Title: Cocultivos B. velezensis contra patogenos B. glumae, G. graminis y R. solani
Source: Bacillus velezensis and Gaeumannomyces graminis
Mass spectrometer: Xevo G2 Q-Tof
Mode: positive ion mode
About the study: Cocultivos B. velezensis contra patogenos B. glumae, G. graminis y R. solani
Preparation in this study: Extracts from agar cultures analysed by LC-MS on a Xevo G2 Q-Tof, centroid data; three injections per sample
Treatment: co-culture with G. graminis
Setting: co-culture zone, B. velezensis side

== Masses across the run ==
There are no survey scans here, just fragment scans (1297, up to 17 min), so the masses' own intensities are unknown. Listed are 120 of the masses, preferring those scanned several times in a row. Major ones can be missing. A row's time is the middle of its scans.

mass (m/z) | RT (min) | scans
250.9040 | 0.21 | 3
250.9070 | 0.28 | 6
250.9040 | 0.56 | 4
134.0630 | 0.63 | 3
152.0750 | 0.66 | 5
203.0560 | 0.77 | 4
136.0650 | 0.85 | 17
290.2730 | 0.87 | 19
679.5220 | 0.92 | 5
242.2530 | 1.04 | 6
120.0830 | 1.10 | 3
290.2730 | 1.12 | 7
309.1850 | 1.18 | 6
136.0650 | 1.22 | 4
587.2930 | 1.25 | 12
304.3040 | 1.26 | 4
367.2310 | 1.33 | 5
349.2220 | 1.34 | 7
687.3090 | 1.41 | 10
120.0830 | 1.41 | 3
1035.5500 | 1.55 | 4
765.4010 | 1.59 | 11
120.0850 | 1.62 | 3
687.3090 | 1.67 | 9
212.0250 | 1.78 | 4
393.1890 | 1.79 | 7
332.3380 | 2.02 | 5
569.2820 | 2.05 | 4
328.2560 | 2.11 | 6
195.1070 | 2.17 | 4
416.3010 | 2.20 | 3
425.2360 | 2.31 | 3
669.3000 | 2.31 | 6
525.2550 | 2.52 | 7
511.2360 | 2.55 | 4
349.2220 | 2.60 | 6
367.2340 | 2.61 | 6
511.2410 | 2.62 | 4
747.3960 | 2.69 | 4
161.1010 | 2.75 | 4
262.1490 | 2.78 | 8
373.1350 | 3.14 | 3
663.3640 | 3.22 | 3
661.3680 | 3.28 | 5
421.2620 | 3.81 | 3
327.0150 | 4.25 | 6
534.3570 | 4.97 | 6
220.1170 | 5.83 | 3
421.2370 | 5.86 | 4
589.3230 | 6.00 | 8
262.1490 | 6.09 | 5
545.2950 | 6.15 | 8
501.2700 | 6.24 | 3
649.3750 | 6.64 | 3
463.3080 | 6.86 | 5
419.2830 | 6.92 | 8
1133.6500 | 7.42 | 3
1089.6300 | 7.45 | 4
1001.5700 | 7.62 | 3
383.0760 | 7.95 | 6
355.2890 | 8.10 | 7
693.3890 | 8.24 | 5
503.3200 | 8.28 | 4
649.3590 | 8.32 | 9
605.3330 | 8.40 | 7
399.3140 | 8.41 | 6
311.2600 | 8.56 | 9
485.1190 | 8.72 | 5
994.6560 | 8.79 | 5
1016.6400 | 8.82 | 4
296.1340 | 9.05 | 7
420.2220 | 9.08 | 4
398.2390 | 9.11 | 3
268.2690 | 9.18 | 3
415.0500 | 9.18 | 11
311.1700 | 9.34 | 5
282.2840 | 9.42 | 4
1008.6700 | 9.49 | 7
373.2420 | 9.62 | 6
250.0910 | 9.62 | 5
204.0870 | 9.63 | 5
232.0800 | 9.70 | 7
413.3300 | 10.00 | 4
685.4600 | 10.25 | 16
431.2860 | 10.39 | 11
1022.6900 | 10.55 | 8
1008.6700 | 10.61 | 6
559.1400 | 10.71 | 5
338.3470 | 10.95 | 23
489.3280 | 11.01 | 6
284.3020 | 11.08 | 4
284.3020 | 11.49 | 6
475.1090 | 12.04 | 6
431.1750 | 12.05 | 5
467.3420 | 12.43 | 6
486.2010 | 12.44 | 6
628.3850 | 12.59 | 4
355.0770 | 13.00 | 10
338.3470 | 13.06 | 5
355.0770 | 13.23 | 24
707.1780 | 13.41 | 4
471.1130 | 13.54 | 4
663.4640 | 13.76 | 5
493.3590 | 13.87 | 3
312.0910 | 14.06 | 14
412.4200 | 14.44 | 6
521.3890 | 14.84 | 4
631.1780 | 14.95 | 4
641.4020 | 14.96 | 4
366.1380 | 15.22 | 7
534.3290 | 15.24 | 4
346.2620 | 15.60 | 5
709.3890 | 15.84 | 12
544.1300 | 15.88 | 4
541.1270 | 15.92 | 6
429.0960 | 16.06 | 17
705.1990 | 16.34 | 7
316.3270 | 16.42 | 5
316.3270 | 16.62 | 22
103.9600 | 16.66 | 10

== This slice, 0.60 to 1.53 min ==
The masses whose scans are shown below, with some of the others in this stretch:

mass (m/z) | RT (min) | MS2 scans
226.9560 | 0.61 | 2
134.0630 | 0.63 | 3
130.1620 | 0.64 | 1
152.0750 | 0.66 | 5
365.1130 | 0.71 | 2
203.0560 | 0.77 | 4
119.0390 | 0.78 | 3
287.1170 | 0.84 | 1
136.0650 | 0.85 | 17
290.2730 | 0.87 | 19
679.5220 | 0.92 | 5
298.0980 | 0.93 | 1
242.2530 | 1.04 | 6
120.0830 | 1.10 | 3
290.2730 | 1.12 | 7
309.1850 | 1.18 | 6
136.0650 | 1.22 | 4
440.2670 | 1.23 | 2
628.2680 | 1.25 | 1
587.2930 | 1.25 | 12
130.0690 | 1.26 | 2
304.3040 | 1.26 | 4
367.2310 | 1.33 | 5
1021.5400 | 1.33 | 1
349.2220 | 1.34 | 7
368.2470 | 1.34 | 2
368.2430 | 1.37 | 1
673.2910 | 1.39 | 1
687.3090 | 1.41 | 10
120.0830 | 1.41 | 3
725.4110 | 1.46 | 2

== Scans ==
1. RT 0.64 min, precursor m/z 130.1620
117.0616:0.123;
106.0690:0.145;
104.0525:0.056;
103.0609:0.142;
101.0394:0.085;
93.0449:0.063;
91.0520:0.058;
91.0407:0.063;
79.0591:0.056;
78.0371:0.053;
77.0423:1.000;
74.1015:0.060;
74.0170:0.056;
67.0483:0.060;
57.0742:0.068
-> No formula scored well. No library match.

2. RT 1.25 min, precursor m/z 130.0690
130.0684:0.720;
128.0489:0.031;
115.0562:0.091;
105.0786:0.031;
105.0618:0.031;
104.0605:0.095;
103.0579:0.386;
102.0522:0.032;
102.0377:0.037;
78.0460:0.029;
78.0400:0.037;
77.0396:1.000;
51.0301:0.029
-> Mass differences fit HCN to 103.0579. Formula candidates: C6H12NS+ 0.11. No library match.

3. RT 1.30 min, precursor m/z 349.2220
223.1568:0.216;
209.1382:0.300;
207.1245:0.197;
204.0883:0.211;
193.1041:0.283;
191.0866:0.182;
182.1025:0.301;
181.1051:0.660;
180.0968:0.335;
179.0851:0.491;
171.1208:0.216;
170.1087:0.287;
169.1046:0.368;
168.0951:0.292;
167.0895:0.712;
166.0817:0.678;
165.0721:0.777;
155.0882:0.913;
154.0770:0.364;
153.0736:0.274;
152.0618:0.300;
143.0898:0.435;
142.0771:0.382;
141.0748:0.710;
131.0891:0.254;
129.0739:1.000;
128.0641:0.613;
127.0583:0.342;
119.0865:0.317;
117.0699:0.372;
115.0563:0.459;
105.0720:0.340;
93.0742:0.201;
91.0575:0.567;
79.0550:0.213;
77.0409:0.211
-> Small ions: 119.0865 C9H11+, 79.0550 C6H7+. No formula scored well. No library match.

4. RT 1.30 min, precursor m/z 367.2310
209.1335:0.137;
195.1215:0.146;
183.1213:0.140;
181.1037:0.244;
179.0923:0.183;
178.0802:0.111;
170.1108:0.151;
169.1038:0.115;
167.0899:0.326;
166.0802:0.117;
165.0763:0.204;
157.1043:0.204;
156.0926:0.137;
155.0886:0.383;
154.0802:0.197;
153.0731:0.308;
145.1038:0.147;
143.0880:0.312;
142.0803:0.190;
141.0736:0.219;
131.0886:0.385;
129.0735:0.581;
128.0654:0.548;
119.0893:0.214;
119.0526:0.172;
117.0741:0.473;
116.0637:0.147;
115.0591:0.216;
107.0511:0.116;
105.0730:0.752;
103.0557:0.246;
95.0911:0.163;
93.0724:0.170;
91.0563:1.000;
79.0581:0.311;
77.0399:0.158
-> Best ion formula, uncertain: C24H31O3+. Some main peaks are unassigned, so the spectrum may be mixed.

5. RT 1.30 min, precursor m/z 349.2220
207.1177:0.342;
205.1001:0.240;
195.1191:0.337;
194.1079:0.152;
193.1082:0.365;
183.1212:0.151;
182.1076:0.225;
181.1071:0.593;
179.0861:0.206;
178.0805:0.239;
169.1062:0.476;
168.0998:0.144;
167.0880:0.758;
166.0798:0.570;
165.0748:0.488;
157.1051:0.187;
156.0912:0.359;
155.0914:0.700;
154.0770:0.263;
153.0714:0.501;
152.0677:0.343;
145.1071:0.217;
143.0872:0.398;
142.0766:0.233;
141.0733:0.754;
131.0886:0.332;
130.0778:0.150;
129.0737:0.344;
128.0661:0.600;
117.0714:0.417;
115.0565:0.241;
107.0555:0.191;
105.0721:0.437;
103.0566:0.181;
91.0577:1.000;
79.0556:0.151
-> Small ions: 143.0872 C11H11+, 117.0714 C9H9+. No formula scored well. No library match.

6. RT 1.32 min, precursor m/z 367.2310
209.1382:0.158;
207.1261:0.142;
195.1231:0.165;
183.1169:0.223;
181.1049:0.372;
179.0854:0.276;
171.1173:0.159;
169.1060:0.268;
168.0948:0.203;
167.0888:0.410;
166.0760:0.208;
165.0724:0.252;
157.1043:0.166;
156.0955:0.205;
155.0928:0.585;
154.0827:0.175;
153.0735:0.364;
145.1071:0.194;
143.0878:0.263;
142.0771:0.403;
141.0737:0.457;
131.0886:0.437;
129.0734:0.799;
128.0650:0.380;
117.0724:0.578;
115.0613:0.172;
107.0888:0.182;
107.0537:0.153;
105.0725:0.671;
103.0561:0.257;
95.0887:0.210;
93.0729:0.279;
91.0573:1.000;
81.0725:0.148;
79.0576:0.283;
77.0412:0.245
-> Best ion formula, uncertain: C24H31O3+. Some main peaks are unassigned, so the spectrum may be mixed.

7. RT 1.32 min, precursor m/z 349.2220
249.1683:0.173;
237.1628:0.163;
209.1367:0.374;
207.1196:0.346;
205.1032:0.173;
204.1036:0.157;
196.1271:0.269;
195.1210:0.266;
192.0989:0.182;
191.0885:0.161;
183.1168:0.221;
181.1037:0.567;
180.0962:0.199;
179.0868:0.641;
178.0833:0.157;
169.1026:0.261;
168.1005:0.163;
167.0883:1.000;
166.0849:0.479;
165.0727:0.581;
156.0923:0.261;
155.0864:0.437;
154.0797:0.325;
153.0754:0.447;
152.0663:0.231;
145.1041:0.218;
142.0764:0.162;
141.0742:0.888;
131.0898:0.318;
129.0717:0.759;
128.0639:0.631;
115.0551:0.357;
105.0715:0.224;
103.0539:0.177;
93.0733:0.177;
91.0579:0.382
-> Small ions: 115.0551 C9H7+. No formula scored well. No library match.

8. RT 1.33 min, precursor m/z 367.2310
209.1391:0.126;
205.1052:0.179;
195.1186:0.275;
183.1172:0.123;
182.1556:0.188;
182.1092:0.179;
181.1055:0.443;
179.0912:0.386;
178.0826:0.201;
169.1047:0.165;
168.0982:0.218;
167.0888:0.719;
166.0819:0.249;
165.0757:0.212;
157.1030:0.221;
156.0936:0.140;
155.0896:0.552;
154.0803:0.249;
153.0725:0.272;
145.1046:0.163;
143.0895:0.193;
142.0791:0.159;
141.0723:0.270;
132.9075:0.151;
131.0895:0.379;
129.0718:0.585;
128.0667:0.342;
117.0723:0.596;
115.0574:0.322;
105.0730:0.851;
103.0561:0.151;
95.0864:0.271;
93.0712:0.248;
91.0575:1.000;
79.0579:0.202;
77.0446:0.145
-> Best ion formula, uncertain: C24H31O3+. This scan alone may not settle the call. Some main peaks are unassigned, so the spectrum may be mixed.

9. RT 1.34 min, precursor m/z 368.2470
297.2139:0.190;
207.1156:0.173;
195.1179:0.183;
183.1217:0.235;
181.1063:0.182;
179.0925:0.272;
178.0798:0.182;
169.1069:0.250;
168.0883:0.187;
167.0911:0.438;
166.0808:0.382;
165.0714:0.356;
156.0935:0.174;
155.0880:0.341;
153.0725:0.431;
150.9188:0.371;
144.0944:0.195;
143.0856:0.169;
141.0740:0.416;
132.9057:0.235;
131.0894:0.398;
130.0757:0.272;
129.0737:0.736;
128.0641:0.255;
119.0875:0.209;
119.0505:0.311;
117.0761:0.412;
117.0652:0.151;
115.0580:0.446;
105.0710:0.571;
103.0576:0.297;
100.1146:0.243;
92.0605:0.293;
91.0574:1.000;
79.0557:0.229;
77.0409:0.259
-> Best ion formula, uncertain: C20H34NO5+. This scan alone may not settle the call. Some main peaks are unassigned, so the spectrum may be mixed.

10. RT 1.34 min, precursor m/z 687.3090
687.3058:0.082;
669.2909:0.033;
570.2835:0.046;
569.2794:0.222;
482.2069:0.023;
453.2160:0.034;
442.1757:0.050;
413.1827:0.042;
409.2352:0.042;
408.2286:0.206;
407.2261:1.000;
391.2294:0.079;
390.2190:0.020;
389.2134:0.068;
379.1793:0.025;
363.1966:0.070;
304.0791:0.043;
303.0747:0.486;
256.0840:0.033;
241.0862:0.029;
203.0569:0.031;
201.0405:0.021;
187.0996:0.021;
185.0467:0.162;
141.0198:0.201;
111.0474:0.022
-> Tentatively CC1CCCC=CC=CC(O)CC(O)CC=CC=CC(OC2OC(COC(=O)CCC(=O)O)C(O)C(O)C2O)CC=CC=CC(=O)O1 or a related isomer (C34H48O13, [M+Na]+).
Peak assignments: 141.0198 C6H5O4+; 185.0467 C8H9O5+; 363.1966 C22H28NaO3+; 389.2134 C26H29O3+; 391.2294 C26H31O3+; 569.2794 C32H41O9+; 687.3058 C34H48NaO13+ (precursor)
Structure candidates for C34H48O13 [M+Na]+, most likely first: CC1CCCC=CC=CC(O)CC(O)CC=CC=CC(OC2OC(COC(=O)CCC(=O)O)C(O)C(O)C2O)CC=CC=CC(=O)O1 (26%); Macrolactin W, CC1CCCC=CC=CC(O)CC(O)CC=CC=CC(OC(=O)CCC(=O)OC2OC(CO)C(O)C(O)C2O)CC=CC=CC(=O)O1 (4%); not listed (70%)

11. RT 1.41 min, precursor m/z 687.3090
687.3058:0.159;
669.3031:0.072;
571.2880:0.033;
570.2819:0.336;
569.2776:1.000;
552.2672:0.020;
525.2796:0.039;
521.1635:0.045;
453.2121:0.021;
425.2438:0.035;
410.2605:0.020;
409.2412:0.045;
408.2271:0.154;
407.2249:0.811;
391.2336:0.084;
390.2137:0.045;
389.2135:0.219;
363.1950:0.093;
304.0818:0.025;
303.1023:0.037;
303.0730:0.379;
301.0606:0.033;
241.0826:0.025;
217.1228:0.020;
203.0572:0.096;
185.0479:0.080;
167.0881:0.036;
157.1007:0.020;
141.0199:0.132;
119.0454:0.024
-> Tentatively CC1CCCC=CC=CC(O)CC(O)CC=CC=CC(OC2OC(COC(=O)CCC(=O)O)C(O)C(O)C2O)CC=CC=CC(=O)O1 or a related isomer (C34H48O13, [M+Na]+).
Peak assignments: 141.0199 C6H5O4+; 203.0572 C8H11O6+; 303.0730 C12H15O9+; 363.1950 C22H28NaO3+; 389.2135 C26H29O3+; 407.2249 C26H31O4+; 409.2412 C26H33O4+; 687.3058 C34H48NaO13+ (precursor)
Structure candidates for C34H48O13 [M+Na]+, most likely first: CC1CCCC=CC=CC(O)CC(O)CC=CC=CC(OC2OC(COC(=O)CCC(=O)O)C(O)C(O)C2O)CC=CC=CC(=O)O1 (26%); Macrolactin W, CC1CCCC=CC=CC(O)CC(O)CC=CC=CC(OC(=O)CCC(=O)OC2OC(CO)C(O)C(O)C2O)CC=CC=CC(=O)O1 (4%); not listed (70%)

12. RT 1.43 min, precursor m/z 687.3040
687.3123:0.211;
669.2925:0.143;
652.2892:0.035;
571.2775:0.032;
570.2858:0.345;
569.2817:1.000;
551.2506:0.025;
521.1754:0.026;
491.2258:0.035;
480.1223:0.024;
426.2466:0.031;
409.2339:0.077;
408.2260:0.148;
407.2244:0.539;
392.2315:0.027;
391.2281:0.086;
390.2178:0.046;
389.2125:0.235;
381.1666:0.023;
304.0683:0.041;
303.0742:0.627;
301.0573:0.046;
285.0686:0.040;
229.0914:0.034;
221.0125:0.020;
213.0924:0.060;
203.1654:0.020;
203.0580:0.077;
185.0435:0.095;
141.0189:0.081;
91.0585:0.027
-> The ion is C34H48NaO13+.
Peak assignments: 141.0189 C6H5O4+; 185.0435 C6H10NaO5+; 213.0924 C14H13O2+; 301.0573 C12H13O9+; 303.0742 C12H15O9+; 407.2244 C26H31O4+; 669.2925 C34H46NaO12+ (loss of H2O)

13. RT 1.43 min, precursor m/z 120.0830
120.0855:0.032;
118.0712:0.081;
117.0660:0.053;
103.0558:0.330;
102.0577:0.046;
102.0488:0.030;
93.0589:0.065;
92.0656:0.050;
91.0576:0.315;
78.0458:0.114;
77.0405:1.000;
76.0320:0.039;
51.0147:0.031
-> Mass differences fit NH3 to 103.0558. No formula scored well. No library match.

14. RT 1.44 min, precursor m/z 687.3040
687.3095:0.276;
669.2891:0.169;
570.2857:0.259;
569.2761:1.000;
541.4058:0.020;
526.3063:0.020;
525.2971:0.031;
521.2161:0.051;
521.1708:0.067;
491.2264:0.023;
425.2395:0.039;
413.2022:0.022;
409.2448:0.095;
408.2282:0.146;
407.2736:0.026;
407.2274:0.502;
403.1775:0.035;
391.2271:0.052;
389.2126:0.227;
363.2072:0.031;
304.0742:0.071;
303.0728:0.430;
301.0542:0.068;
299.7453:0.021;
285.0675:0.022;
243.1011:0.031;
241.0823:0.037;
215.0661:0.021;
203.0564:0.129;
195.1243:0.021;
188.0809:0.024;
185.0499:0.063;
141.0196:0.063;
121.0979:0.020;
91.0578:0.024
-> Tentatively CC1CCCC=CC=CC(O)CC(O)CC=CC=CC(OC2OC(COC(=O)CCC(=O)O)C(O)C(O)C2O)CC=CC=CC(=O)O1 or a related isomer (C34H48O13, [M+Na]+).
Peak assignments: 141.0196 C6H5O4+; 203.0564 C8H11O6+; 301.0542 C10H14NaO9+; 303.0728 C12H15O9+; 391.2271 C24H32NaO3+; 407.2274 C17H36NaO9+; 409.2448 C19H37O9+; 521.1708 C25H29O12+; 521.2161 C28H34NaO8+; 687.3095 C34H48NaO13+ (precursor)
Structure candidates for C34H48O13 [M+Na]+, most likely first: CC1CCCC=CC=CC(O)CC(O)CC=CC=CC(OC2OC(COC(=O)CCC(=O)O)C(O)C(O)C2O)CC=CC=CC(=O)O1 (26%); Macrolactin W, CC1CCCC=CC=CC(O)CC(O)CC=CC=CC(OC(=O)CCC(=O)OC2OC(CO)C(O)C(O)C2O)CC=CC=CC(=O)O1 (4%); not listed (70%)

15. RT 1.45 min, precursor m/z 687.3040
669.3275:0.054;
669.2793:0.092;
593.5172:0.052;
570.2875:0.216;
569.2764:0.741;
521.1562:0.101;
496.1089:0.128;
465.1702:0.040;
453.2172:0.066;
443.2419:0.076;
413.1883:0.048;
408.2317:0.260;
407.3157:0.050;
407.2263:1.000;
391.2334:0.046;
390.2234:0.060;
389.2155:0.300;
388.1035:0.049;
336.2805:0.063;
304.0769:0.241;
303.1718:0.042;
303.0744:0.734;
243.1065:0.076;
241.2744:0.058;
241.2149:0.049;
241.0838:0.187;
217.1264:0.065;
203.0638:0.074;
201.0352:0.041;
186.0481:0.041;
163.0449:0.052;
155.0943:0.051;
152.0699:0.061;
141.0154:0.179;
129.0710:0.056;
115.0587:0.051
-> Tentatively CC1CCCC=CC=CC(O)CC(O)CC=CC=CC(OC2OC(COC(=O)CCC(=O)O)C(O)C(O)C2O)CC=CC=CC(=O)O1 or a related isomer (C34H48O13, [M+Na]+).
Peak assignments: 129.0710 C10H9+; 303.0744 C12H15O9+; 391.2334 C17H36NaO8+; 443.2419 C24H36NaO6+; 453.2172 C23H33O9+; 570.2875 C32H42O9+•
Structure candidates for C34H48O13 [M+Na]+, most likely first: CC1CCCC=CC=CC(O)CC(O)CC=CC=CC(OC2OC(COC(=O)CCC(=O)O)C(O)C(O)C2O)CC=CC=CC(=O)O1 (25%); Macrolactin W, CC1CCCC=CC=CC(O)CC(O)CC=CC=CC(OC(=O)CCC(=O)OC2OC(CO)C(O)C(O)C2O)CC=CC=CC(=O)O1 (4%); not listed (71%)

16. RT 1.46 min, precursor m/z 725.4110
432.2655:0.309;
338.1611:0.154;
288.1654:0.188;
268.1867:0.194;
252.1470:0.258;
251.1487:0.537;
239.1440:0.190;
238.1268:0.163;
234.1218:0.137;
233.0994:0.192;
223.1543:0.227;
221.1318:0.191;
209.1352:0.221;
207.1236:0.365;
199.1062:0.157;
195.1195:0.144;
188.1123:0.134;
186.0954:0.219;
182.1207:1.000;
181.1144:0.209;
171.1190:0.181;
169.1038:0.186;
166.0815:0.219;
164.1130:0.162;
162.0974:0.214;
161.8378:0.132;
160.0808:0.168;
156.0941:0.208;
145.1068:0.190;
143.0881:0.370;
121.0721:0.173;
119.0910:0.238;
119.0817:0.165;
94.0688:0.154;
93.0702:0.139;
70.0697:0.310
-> Small ions: 119.0817 C4H11N2O2+, 93.0702 C7H9+. No formula scored well. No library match.

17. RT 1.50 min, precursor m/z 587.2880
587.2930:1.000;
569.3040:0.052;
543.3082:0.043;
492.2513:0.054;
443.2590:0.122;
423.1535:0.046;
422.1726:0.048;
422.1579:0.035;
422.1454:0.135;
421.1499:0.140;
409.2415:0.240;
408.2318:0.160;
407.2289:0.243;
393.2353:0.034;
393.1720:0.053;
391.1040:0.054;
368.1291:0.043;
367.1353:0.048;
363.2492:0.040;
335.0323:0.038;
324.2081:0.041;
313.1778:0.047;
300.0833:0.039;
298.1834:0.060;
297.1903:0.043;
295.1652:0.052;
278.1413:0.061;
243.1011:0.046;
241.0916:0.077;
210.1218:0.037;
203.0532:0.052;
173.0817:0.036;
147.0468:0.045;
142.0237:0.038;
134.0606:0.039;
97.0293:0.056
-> Small ions: 97.0293 C5H5O2+. No formula scored well. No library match.

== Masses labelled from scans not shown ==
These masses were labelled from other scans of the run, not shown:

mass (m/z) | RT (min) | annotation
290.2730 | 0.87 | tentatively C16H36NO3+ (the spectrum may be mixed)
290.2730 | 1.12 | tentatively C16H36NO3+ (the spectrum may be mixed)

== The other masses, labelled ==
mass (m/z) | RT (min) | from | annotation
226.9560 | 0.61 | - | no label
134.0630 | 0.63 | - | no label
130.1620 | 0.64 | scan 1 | no label
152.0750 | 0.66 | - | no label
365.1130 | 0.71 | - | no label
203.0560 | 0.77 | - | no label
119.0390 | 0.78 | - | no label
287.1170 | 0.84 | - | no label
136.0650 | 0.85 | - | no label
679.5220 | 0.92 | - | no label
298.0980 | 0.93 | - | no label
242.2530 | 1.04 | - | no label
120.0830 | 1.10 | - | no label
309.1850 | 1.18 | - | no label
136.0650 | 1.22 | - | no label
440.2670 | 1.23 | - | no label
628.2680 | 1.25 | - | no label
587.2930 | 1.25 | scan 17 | no label
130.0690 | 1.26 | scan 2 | no label
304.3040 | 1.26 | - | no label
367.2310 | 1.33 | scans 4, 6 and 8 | tentatively C24H31O3+ (the spectrum may be mixed)
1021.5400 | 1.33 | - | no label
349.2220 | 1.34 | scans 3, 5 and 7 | no label
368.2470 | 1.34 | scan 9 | tentatively C20H34NO5+ (the spectrum may be mixed)
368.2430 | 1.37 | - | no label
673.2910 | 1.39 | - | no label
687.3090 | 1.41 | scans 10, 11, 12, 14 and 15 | tentatively CC1CCCC=CC=CC(O)CC(O)CC=CC=CC(OC2OC(COC(=O)CCC(=O)O)C(O)C(O)C2O)CC=CC=CC(=O)O1 or an isomer, C34H48O13 [M+Na]+
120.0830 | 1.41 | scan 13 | no label
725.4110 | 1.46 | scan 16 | no label